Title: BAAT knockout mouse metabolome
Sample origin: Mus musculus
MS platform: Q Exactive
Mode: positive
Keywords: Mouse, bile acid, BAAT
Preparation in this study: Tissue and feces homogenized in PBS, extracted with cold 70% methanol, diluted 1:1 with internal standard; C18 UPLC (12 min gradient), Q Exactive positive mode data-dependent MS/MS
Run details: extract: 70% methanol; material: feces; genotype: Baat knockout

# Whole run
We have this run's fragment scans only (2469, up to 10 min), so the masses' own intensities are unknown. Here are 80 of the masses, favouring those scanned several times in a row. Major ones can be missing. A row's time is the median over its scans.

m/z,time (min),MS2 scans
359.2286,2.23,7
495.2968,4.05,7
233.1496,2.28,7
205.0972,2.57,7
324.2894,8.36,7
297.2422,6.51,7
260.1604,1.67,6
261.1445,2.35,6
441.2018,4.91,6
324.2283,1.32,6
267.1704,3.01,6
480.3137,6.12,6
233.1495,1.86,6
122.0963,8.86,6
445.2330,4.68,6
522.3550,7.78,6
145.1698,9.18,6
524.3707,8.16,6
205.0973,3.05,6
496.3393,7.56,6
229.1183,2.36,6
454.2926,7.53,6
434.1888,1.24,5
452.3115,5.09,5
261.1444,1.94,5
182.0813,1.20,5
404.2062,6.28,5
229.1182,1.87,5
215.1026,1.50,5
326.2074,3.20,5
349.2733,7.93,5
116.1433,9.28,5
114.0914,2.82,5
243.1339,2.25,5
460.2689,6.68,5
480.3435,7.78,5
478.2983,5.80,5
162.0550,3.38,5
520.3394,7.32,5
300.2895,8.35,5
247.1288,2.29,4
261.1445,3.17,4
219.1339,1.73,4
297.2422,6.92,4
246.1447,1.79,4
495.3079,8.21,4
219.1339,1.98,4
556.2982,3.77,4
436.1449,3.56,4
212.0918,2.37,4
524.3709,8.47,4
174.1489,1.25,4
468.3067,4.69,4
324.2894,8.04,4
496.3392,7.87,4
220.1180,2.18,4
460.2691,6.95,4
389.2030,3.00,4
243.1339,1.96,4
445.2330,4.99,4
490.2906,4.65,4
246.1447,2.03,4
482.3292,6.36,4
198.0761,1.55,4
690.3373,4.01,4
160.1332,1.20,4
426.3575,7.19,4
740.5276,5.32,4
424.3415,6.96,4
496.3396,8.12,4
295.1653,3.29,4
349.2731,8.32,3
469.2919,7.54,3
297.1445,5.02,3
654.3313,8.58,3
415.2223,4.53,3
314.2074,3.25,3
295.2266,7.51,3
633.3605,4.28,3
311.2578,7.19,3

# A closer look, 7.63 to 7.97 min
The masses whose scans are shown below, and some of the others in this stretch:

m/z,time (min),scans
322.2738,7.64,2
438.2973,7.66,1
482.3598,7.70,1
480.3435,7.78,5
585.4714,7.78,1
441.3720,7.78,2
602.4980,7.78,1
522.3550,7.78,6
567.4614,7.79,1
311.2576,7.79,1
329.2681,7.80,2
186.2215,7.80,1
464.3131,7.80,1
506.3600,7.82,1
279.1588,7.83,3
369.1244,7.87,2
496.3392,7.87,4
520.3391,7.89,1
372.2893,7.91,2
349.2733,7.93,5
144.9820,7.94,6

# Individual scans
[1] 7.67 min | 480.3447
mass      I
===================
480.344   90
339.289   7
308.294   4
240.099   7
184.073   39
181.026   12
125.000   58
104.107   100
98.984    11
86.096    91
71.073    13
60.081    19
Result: The ion is C24H51NO6P+. (p = 1.00).
Peaks:
  60.081: C3H10N+
  86.096: C5H12N+
  98.984: H4O4P+
  104.107: C5H14NO+
  125.000: C2H6O4P+
  181.026: C5H10O5P+
  184.073: C5H15NO4P+
  240.099: C8H19NO5P+
  308.294: C20H38NO+
  339.289: C21H39O3+
  480.344: C24H51NO6P+ precursor

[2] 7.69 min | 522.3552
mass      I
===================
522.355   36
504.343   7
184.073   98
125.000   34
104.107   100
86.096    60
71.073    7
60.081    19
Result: [M+H]+ of LPC 18:1, C26H52NO7P (rule-based lipid annotation).
Peaks:
  60.081: C3H10N+
  86.096: C5H12N+
  104.107: C5H14NO+
  125.000: C2H6O4P+
  184.073: C5H15NO4P+
  504.343: C26H51NO6P+
  522.355: C26H53NO7P+ precursor

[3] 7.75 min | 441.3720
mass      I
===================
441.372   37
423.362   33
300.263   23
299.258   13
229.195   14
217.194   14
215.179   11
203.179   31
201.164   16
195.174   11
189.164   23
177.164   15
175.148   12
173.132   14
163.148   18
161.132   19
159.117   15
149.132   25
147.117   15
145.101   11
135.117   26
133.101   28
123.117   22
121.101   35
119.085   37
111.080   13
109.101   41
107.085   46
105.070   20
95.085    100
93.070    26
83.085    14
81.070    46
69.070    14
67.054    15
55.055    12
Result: The ion is C30H49O2+. (p = 1.00).
Peaks:
  55.055: C4H7+
  67.054: C5H7+
  69.070: C5H9+
  81.070: C6H9+
  83.085: C6H11+
  93.070: C7H9+
  95.085: C7H11+
  105.070: C8H9+
  107.085: C8H11+
  109.101: C8H13+
  111.080: C7H11O+
  119.085: C9H11+
  121.101: C9H13+
  123.117: C9H15+
  133.101: C10H13+
  135.117: C10H15+
  145.101: C11H13+
  147.117: C11H15+
  149.132: C11H17+
  159.117: C12H15+
  161.132: C12H17+
  163.148: C12H19+
  173.132: C13H17+
  175.148: C13H19+
  177.164: C13H21+
  189.164: C14H21+
  195.174: C13H23O+
  201.164: C15H21+
  203.179: C15H23+
  215.179: C16H23+
  217.194: C16H25+
  229.195: C17H25+
  423.362: C30H47O+
  441.372: C30H49O2+ precursor

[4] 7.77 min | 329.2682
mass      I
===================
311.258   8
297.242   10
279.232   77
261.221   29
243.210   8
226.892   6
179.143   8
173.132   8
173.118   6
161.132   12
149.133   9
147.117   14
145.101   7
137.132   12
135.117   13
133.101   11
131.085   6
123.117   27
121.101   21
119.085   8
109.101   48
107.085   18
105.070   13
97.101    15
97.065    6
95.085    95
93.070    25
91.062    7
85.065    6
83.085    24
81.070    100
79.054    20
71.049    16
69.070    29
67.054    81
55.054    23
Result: Likely formula C19H36O4 ([M+H]+, ion C19H37O4+). (p = 0.87).
Peaks:
  55.054: C4H7+
  67.054: C5H7+
  69.070: C5H9+
  71.049: C4H7O+
  79.054: C6H7+
  81.070: C6H9+
  83.085: C6H11+
  85.065: C5H9O+
  93.070: C7H9+
  95.085: C7H11+
  97.065: C6H9O+
  97.101: C7H13+
  105.070: C8H9+
  107.085: C8H11+
  109.101: C8H13+
  119.085: C9H11+
  121.101: C9H13+
  123.117: C9H15+
  131.085: C10H11+
  133.101: C10H13+
  135.117: C10H15+
  137.132: C10H17+
  145.101: C11H13+
  147.117: C11H15+
  149.133: C11H17+
  161.132: C12H17+
  173.132: C13H17+
  179.143: C12H19O+
  243.210: C18H27+
  261.221: C18H29O+
  279.232: C18H31O2+
  297.242: C18H33O3+
  311.258: C19H35O3+

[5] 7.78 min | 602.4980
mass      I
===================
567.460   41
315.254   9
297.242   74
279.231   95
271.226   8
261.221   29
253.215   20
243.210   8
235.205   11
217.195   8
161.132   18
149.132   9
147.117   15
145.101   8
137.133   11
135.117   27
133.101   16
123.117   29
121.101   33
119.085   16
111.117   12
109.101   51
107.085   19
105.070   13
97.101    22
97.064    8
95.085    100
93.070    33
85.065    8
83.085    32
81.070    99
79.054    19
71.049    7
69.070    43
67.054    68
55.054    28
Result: Likely formula C34H64O7 ([M+NH4]+, ion C34H68NO7+). (p = 0.94).
Peaks:
  55.054: C4H7+
  67.054: C5H7+
  69.070: C5H9+
  71.049: C4H7O+
  79.054: C6H7+
  81.070: C6H9+
  83.085: C6H11+
  85.065: C5H9O+
  93.070: C7H9+
  95.085: C7H11+
  97.064: C6H9O+
  97.101: C7H13+
  105.070: C8H9+
  107.085: C8H11+
  109.101: C8H13+
  111.117: C8H15+
  119.085: C9H11+
  121.101: C9H13+
  123.117: C9H15+
  133.101: C10H13+
  135.117: C10H15+
  137.133: C10H17+
  145.101: C11H13+
  147.117: C11H15+
  149.132: C11H17+
  161.132: C12H17+
  217.195: C16H25+
  235.205: C16H27O+
  243.210: C18H27+
  261.221: C18H29O+
  271.226: C16H31O3+
  279.231: C18H31O2+
  297.242: C18H33O3+
  315.254: C18H35O4+
  567.460: C34H63O6+

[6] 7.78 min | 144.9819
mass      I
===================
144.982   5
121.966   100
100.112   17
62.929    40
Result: Reads as inorganic or metal-containing ion. This scan alone may not settle the call. (p = 0.78)

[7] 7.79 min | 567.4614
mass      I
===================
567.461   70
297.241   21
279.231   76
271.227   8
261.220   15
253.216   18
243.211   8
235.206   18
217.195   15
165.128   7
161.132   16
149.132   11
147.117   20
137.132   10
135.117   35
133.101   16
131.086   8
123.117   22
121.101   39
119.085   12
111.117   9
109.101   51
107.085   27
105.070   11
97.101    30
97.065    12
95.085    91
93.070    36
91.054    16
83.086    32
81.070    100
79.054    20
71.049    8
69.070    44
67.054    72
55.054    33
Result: Appears at about the same time as scan 5, and the two masses fit one molecule, C34H64O7, as [M+NH4]+ there and [M+H-H2O]+ here. That would make the ion C34H63O6+.
Peaks:
  55.054: C4H7+
  67.054: C5H7+
  69.070: C5H9+
  71.049: C4H7O+
  79.054: C6H7+
  81.070: C6H9+
  83.086: C6H11+
  91.054: C7H7+
  93.070: C7H9+
  95.085: C7H11+
  97.065: C6H9O+
  97.101: C7H13+
  105.070: C8H9+
  107.085: C8H11+
  109.101: C8H13+
  111.117: C8H15+
  119.085: C9H11+
  121.101: C9H13+
  123.117: C9H15+
  131.086: C10H11+
  133.101: C10H13+
  135.117: C10H15+
  137.132: C10H17+
  147.117: C11H15+
  149.132: C11H17+
  161.132: C12H17+
  165.128: C11H17O+
  217.195: C16H25+
  235.206: C16H27O+
  243.211: C18H27+
  253.216: C16H29O2+
  261.220: C18H29O+
  271.227: C16H31O3+
  279.231: C18H31O2+
  297.241: C18H33O3+
  567.461: C34H63O6+ precursor

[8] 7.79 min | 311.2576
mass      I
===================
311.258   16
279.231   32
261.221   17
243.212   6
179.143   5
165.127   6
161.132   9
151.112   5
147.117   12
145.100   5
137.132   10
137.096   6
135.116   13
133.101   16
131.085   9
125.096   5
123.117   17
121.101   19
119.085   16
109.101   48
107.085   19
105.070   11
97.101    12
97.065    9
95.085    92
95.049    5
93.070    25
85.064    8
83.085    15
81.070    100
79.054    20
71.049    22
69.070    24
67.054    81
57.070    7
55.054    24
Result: Appears at about the same time as scan 4, and together they fit one molecule, C19H36O4, as [M+H]+ there and [M+H-H2O]+ here. So this ion is probably C19H35O3+.
Peaks:
  55.054: C4H7+
  57.070: C4H9+
  67.054: C5H7+
  69.070: C5H9+
  71.049: C4H7O+
  79.054: C6H7+
  81.070: C6H9+
  83.085: C6H11+
  85.064: C5H9O+
  93.070: C7H9+
  95.049: C6H7O+
  95.085: C7H11+
  97.065: C6H9O+
  97.101: C7H13+
  105.070: C8H9+
  107.085: C8H11+
  109.101: C8H13+
  119.085: C9H11+
  121.101: C9H13+
  123.117: C9H15+
  125.096: C8H13O+
  131.085: C10H11+
  133.101: C10H13+
  135.116: C10H15+
  137.096: C9H13O+
  137.132: C10H17+
  147.117: C11H15+
  151.112: C10H15O+
  161.132: C12H17+
  165.127: C11H17O+
  179.143: C12H19O+
  261.221: C18H29O+
  279.231: C18H31O2+
  311.258: C19H35O3+ precursor

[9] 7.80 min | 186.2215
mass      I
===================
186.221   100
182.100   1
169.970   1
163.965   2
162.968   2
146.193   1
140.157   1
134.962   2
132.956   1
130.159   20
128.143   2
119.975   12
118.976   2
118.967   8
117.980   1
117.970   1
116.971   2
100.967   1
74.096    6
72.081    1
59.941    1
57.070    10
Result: The ion is C12H28N+. (p = 1.00).
Peaks:
  57.070: C4H9+
  72.081: C4H10N+
  74.096: C4H12N+
  128.143: C8H18N+
  130.159: C8H20N+
  186.221: C12H28N+ precursor

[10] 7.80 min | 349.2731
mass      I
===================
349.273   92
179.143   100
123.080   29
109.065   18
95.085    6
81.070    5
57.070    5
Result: The ion is C22H37O3+. (p = 1.00).
Peaks:
  57.070: C4H9+
  81.070: C6H9+
  95.085: C7H11+
  109.065: C7H9O+
  123.080: C8H11O+
  179.143: C12H19O+
  349.273: C22H37O3+ precursor

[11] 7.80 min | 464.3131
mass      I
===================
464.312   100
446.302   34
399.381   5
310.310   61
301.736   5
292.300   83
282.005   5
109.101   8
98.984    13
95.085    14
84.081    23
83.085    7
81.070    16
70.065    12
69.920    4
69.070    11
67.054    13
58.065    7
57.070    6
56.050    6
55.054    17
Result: Likely formula C23H46NO6P ([M+H]+, ion C23H47NO6P+). (p = 0.95).
Structure candidates for C23H46NO6P [M+H]+, most likely first:
  CCCCCC=CCC=CCCCCCCCCNCCOP(=O)(O)OCC(O)CO (in silico) (13%)
  not listed (87%)
Peaks:
  55.054: C4H7+
  56.050: C3H6N+
  57.070: C4H9+
  58.065: C3H8N+
  67.054: C5H7+
  69.070: C5H9+
  70.065: C4H8N+
  81.070: C6H9+
  83.085: C6H11+
  84.081: C5H10N+
  95.085: C7H11+
  98.984: H4O4P+
  109.101: C8H13+
  292.300: C20H38N+
  310.310: C20H40NO+
  446.302: C23H45NO5P+
  464.312: C23H47NO6P+ precursor

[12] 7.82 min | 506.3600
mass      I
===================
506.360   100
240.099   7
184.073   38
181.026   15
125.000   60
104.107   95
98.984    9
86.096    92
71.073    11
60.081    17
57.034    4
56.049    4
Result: Likely formula C26H52NO6P ([M+H]+, ion C26H53NO6P+). (p = 0.94).
Peaks:
  56.049: C3H6N+
  57.034: C3H5O+
  60.081: C3H10N+
  86.096: C5H12N+
  98.984: H4O4P+
  104.107: C5H14NO+
  125.000: C2H6O4P+
  181.026: C5H10O5P+
  184.073: C5H15NO4P+
  240.099: C8H19NO5P+
  506.360: C26H53NO6P+ precursor

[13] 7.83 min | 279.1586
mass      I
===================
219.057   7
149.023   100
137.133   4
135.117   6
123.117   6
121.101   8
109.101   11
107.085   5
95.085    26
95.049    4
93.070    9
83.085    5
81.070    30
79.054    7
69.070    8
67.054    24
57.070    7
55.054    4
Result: Level 3: C16H22O4 | [M+H]+ | Dibutyl phthalate or isomer | CCCCOC(=O)c1ccccc1C(=O)OCCCC.
Peaks:
  55.054: C4H7+
  67.054: C5H7+
  69.070: C5H9+
  81.070: C6H9+
  93.070: C7H9+
  95.085: C7H11+
  109.101: C8H13+
  121.101: C9H13+
  123.117: C9H15+
  135.117: C10H15+
  137.133: C10H17+
  149.023: C8H5O3+

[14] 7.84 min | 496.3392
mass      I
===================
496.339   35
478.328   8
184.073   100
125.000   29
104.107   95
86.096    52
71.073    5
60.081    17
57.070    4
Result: lysophosphatidylcholine; LPC 16:0; C24H50NO7P; [M+H]+.
Peaks:
  57.070: C4H9+
  60.081: C3H10N+
  86.096: C5H12N+
  104.107: C5H14NO+
  125.000: C2H6O4P+
  184.073: C5H15NO4P+
  478.328: C24H49NO6P+
  496.339: C24H51NO7P+ precursor

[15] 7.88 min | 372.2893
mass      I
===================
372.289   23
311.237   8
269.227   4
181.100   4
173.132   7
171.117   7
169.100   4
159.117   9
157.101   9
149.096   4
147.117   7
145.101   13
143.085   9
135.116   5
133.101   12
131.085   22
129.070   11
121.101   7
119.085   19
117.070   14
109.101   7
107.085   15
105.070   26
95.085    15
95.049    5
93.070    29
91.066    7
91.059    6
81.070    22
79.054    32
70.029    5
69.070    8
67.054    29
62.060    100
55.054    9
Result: N-acylethanolamine; NAE 22:6; C24H37NO2; [M+H]+.
Peaks:
  55.054: C4H7+
  62.060: C2H8NO+
  67.054: C5H7+
  69.070: C5H9+
  70.029: C3H4NO+
  79.054: C6H7+
  81.070: C6H9+
  93.070: C7H9+
  95.049: C6H7O+
  95.085: C7H11+
  105.070: C8H9+
  107.085: C8H11+
  109.101: C8H13+
  117.070: C9H9+
  119.085: C9H11+
  121.101: C9H13+
  129.070: C10H9+
  131.085: C10H11+
  133.101: C10H13+
  135.116: C10H15+
  143.085: C11H11+
  145.101: C11H13+
  147.117: C11H15+
  149.096: C10H13O+
  157.101: C12H13+
  159.117: C12H15+
  171.117: C13H15+
  173.132: C13H17+
  269.227: C20H29+
  311.237: C22H31O+
  372.289: C24H38NO2+ precursor

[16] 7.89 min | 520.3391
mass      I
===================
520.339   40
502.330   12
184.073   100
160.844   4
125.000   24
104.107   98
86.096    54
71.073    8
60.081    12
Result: Level 3: LPC 18:2 | C26H50NO7P | [M+H]+.
Peaks:
  60.081: C3H10N+
  86.096: C5H12N+
  104.107: C5H14NO+
  125.000: C2H6O4P+
  184.073: C5H15NO4P+
  502.330: C26H49NO6P+
  520.339: C26H51NO7P+ precursor

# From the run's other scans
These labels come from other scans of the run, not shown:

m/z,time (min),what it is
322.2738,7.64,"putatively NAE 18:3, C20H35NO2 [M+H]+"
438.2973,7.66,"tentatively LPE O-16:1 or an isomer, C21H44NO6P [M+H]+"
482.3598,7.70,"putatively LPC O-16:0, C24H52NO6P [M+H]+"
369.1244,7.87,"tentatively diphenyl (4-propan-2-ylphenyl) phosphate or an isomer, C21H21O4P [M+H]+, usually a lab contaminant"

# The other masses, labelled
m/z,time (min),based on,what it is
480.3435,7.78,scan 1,C24H51NO6P+
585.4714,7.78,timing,probably [M+H]+ of the molecule that gives 602.4980 (C34H64O7)
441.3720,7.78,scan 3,C30H49O2+
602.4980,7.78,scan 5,probably C34H64O7 [M+NH4]+
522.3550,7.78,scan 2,"LPC 18:1, C26H52NO7P [M+H]+"
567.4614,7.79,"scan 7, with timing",probably [M+H-H2O]+ of the molecule that gives 602.4980 (C34H64O7)
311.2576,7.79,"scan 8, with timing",probably [M+H-H2O]+ of the molecule that gives 329.2681 (C19H36O4)
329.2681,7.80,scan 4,probably C19H36O4 [M+H]+
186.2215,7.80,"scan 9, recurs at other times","C12H28N+ (perhaps background, or a peak's tail)"
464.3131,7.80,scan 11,probably C23H46NO6P [M+H]+
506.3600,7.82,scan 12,probably C26H52NO6P [M+H]+
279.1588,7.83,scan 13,"tentatively Dibutyl phthalate or an isomer, C16H22O4 [M+H]+, usually a lab contaminant"
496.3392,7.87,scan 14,"LPC 16:0, C24H50NO7P [M+H]+"
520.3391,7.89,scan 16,"LPC 18:2, C26H50NO7P [M+H]+"
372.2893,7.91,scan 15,"NAE 22:6, C24H37NO2 [M+H]+"
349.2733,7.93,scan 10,C22H37O3+
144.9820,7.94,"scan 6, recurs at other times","probably an inorganic or metal-containing ion (perhaps background, or a peak's tail)"

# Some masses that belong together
- At 7.78 min, 3 masses probably come from one molecule, C34H64O7: 602.4980 [M+NH4]+, 585.4714 [M+H]+ and 567.4614 [M+H-H2O]+.
- At 7.80 min, 2 masses probably come from one molecule, C19H36O4: 329.2681 [M+H]+ and 311.2576 [M+H-H2O]+.